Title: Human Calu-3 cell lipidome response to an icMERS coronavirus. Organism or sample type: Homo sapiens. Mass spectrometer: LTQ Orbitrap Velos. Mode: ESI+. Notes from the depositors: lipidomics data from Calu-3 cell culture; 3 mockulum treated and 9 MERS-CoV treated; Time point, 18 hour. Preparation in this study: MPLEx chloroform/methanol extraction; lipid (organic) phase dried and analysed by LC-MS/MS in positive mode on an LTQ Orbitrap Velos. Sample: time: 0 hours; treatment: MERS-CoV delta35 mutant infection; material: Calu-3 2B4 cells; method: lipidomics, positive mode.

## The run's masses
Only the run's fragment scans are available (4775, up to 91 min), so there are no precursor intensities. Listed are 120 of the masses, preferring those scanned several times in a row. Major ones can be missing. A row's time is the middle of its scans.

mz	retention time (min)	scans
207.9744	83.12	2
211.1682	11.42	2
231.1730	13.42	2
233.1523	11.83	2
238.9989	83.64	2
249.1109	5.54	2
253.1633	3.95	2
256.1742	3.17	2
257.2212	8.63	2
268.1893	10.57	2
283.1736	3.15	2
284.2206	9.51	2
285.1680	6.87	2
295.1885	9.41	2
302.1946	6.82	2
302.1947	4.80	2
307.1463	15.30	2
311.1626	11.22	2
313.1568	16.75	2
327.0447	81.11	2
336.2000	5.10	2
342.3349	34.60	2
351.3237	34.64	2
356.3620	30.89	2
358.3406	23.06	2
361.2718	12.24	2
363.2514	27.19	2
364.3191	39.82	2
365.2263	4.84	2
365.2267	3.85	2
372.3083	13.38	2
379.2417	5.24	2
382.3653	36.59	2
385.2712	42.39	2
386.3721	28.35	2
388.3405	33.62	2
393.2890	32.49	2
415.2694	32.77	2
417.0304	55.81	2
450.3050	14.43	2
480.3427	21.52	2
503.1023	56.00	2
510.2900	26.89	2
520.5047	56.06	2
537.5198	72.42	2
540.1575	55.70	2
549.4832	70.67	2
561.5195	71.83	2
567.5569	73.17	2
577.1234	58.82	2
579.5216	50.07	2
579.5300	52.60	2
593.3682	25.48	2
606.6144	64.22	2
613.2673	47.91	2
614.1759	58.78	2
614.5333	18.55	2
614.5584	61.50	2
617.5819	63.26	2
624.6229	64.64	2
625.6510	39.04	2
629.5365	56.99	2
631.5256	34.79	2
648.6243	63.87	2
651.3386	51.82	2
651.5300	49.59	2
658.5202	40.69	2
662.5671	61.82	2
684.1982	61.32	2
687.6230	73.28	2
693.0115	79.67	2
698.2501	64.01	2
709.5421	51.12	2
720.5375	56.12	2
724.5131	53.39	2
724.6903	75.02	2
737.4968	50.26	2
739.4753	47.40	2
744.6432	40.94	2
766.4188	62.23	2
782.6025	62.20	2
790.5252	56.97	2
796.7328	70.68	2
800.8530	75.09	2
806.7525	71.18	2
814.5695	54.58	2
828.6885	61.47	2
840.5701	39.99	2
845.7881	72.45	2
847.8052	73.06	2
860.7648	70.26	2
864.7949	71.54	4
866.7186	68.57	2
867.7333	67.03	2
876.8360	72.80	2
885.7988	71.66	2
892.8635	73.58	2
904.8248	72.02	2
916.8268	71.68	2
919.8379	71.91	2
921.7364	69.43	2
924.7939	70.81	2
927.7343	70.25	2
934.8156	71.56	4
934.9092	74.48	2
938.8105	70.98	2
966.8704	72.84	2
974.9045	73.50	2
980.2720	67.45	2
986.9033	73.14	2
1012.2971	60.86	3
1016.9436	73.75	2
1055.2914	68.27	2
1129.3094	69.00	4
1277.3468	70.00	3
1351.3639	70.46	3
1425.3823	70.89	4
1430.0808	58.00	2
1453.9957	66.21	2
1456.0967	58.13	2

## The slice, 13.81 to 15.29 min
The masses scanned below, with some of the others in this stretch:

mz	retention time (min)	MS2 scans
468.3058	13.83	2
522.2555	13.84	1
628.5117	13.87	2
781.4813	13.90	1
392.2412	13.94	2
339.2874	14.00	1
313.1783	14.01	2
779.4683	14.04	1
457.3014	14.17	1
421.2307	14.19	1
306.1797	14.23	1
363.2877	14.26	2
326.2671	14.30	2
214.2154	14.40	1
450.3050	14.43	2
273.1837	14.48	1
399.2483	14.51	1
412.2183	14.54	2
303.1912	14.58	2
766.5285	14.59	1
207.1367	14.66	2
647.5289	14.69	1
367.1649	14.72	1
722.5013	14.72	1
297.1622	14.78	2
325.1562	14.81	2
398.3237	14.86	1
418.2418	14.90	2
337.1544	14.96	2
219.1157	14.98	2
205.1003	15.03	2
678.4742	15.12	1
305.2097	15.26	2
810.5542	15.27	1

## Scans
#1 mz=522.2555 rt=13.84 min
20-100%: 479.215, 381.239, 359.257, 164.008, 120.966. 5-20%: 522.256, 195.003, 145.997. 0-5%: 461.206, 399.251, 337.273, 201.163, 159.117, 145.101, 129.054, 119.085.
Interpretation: Probably LPE 20:5, C25H42NO7P, as [M+Na]+.
Assigned peaks: 119.085 C9H11+; 145.997 C2H6NNaO3P+; 164.008 C2H8NNaO4P+; 195.003 C3H9NaO6P+; 337.273 C21H37O3+; 359.257 C23H35O3+; 381.239 C23H34NaO3+; 461.206 C23H35NaO6P+; 479.215 C23H37NaO7P+; 522.256 C25H42NNaO7P+ (precursor)

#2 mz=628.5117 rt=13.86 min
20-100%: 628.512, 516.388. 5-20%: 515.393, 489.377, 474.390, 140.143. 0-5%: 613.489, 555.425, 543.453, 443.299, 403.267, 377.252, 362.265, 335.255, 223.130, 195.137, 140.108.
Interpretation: Candidate ion formulas, none certain: C36H70NO7+ 0.79. Assuming C36H70NO7+: fragments: 555.425 C32H59O7+, 516.388 C28H54NO7+, 515.393 C29H55O7+, 489.377 C27H53O7+, 443.299 C24H43O7+, 403.267 C21H39O7+, 377.252 C19H37O7+, 195.137 C12H19O2+.

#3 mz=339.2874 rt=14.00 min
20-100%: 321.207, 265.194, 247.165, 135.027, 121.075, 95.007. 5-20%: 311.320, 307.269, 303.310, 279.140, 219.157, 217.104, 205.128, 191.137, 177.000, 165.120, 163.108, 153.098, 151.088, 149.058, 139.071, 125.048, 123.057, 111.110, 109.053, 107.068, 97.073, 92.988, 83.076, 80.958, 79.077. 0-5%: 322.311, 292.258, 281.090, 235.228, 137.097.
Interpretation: Composition C21H39O3+; not identified further. A better scan would help confirm this. Much of the strong signal is not assigned to this ion.

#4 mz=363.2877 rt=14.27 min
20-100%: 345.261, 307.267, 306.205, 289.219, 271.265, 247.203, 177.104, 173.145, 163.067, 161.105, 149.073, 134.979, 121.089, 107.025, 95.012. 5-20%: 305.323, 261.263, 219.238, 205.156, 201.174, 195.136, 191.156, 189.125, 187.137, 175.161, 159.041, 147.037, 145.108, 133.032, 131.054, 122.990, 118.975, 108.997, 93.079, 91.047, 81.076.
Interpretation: Composition C23H39O3+; not identified further. A better scan would help confirm this. Much of the strong signal is not assigned to this ion.

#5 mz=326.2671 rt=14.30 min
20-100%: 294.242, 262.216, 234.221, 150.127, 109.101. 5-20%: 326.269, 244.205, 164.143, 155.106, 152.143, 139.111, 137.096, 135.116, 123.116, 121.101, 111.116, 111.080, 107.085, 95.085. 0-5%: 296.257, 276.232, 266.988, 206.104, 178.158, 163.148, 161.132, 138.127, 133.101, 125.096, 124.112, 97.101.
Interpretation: Likely formula C19H35NO3 ([M+H]+, ion C19H36NO3+).
Assigned peaks: 95.085 C7H11+; 97.101 C7H13+; 107.085 C8H11+; 109.101 C8H13+; 111.080 C7H11O+; 111.116 C8H15+; 121.101 C9H13+; 123.116 C9H15+; 124.112 C8H14N+; 135.116 C10H15+; 137.096 C9H13O+; 139.111 C9H15O+; 150.127 C10H16N+; 152.143 C10H18N+; 155.106 C9H15O2+; 161.132 C12H17+; 163.148 C12H19+; 164.143 C11H18N+; 178.158 C12H20N+; 234.221 C16H28N+; 244.205 C17H26N+; 262.216 C17H28NO+; 276.232 C18H30NO+; 294.242 C18H32NO2+; 326.269 C19H36NO3+ (precursor)

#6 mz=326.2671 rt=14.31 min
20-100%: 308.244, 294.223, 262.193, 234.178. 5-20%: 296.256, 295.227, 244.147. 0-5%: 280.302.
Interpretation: Ion formula probably C19H36NO3+. Much of the strong signal is not assigned to this ion.

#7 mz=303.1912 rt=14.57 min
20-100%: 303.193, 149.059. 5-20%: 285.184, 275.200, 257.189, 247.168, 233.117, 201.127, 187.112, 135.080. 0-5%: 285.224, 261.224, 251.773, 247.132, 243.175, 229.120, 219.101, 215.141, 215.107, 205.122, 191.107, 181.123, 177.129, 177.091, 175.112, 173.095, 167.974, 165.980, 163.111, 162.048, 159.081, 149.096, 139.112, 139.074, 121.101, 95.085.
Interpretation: Ion formula probably C19H27O3+.
Assigned peaks: 95.085 C7H11+; 121.101 C9H13+; 135.080 C9H11O+; 139.074 C8H11O2+; 139.112 C9H15O+; 149.059 C9H9O2+; 149.096 C10H13O+; 159.081 C11H11O+; 163.111 C11H15O+; 173.095 C12H13O+; 175.112 C12H15O+; 177.091 C11H13O2+; 187.112 C13H15O+; 191.107 C12H15O2+; 201.127 C14H17O+; 205.122 C13H17O2+; 215.107 C14H15O2+; 219.101 C13H15O3+; 233.117 C14H17O3+; 243.175 C17H23O+; 247.132 C15H19O3+; 247.168 C16H23O2+; 257.189 C18H25O+; 275.200 C18H27O2+; 285.184 C19H25O2+; 303.193 C19H27O3+ (precursor)

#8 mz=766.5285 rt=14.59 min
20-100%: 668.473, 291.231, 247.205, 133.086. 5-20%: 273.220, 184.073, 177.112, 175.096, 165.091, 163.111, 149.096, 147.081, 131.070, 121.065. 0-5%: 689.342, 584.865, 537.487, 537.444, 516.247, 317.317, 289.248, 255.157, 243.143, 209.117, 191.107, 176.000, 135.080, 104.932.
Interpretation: Composition C39H76NO13+; not identified further. Class: Phenol ethers.
Assigned peaks: 121.065 C8H9O+; 131.070 C6H11O3+; 133.086 C6H13O3+; 147.081 C10H11O+; 149.096 C10H13O+; 163.111 C11H15O+; 165.091 C10H13O2+; 175.096 C8H15O4+; 177.112 C8H17O4+; 209.117 C12H17O3+; 247.205 C17H27O+; 273.220 C19H29O+; 291.231 C19H31O2+; 668.473 C37H66NO9+

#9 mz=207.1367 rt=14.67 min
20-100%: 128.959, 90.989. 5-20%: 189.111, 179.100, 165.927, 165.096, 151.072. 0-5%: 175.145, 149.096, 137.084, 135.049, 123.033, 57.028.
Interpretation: Composition C13H19O2+; not identified further. A better scan would help confirm this. Much of the strong signal is not assigned to this ion.

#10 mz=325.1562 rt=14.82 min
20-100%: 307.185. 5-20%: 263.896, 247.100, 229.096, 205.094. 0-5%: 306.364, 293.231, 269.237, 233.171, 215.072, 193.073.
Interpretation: Ion formula probably C24H21O+. A better scan would help confirm this. Much of the strong signal is not assigned to this ion.

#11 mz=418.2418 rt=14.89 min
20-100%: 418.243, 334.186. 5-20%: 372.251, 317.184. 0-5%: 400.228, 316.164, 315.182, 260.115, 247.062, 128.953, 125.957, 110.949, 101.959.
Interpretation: Likely formula C21H31N5O4 ([M+H]+, ion C21H32N5O4+).
Assigned peaks: 315.182 C17H23N4O2+; 316.164 C17H22N3O3+; 317.184 C18H25N2O3+; 334.186 C16H24N5O3+; 418.243 C21H32N5O4+ (precursor)

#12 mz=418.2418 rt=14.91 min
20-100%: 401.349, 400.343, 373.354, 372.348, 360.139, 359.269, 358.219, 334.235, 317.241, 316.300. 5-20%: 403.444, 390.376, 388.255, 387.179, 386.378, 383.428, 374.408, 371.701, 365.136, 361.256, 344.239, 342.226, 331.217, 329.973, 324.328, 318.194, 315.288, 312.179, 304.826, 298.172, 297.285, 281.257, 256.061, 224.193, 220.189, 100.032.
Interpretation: Composition C21H32N5O4+; not identified further. A better scan would help confirm this. Much of the strong signal is not assigned to this ion.

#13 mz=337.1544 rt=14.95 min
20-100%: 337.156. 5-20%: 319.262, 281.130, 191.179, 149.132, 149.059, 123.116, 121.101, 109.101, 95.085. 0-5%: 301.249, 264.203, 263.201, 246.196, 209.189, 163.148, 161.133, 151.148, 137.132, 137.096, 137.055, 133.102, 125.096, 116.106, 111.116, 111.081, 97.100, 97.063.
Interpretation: Low-mass fragments fit 163.148 C12H19+, 151.148 C11H19+, 149.132 C11H17+, 137.132 C10H17+, 137.096 C9H13O+, 125.096 C8H13O+, 123.116 C9H15+, 121.101 C9H13+, 111.116 C8H15+, 111.081 C7H11O+, 109.101 C8H13+, 97.100 C7H13+, 95.085 C7H11+.

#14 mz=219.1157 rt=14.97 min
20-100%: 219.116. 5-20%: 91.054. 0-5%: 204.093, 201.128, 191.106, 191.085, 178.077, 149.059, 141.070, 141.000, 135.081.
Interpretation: Ion formula probably C17H15+.
Assigned peaks: 91.054 C7H7+; 141.070 C11H9+; 178.077 C14H10+•; 191.085 C15H11+; 204.093 C16H12+•; 219.116 C17H15+ (precursor)

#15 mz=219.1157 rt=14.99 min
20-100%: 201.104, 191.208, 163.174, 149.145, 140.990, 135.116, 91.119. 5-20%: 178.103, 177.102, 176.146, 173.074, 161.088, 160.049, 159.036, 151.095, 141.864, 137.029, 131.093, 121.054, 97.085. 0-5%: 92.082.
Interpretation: Neutral losses: C2H6O to 173.074.

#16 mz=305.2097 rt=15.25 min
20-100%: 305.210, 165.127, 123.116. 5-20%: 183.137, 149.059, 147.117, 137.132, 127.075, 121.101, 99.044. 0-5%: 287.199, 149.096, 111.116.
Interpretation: Composition C19H29O3+; not identified further.
Assigned peaks: 99.044 C5H7O2+; 111.116 C8H15+; 121.101 C9H13+; 123.116 C9H15+; 127.075 C7H11O2+; 137.132 C10H17+; 147.117 C11H15+; 149.059 C9H9O2+; 149.096 C10H13O+; 165.127 C11H17O+; 183.137 C11H19O2+; 305.210 C19H29O3+ (precursor)

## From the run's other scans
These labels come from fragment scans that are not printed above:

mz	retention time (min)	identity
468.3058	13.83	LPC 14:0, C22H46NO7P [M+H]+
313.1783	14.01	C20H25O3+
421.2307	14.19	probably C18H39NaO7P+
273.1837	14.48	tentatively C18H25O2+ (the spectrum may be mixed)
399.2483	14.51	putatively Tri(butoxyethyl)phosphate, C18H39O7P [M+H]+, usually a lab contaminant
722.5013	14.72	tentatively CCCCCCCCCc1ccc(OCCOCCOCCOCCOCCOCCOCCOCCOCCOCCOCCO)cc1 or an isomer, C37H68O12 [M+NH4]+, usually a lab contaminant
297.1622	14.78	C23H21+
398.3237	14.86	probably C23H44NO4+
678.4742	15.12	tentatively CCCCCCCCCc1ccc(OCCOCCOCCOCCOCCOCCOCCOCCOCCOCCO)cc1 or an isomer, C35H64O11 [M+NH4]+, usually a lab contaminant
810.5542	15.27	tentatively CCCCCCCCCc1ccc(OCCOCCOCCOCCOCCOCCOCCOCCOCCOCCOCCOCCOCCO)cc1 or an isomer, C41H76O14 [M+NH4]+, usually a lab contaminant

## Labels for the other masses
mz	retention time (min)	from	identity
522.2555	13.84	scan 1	likely LPE 20:5, C25H42NO7P [M+Na]+
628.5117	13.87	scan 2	unknown
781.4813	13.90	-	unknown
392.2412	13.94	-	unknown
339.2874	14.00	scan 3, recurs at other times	probably C21H39O3+ (the spectrum may be mixed) (perhaps background, or a peak's tail)
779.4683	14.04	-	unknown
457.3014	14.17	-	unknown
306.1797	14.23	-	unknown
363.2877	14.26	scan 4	probably C23H39O3+ (the spectrum may be mixed)
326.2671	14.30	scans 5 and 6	probably C19H35NO3 [M+H]+
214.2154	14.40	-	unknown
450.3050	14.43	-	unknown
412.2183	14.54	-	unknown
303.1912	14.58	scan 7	tentatively C19H27O3+
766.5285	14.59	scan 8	C39H76NO13+
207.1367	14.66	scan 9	probably C13H19O2+ (the spectrum may be mixed)
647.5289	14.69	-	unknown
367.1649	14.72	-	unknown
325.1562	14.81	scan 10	tentatively C24H21O+ (the spectrum may be mixed)
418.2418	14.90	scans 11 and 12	probably C21H31N5O4 [M+H]+
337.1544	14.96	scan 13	unknown
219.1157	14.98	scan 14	tentatively C17H15+
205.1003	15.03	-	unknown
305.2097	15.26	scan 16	C19H29O3+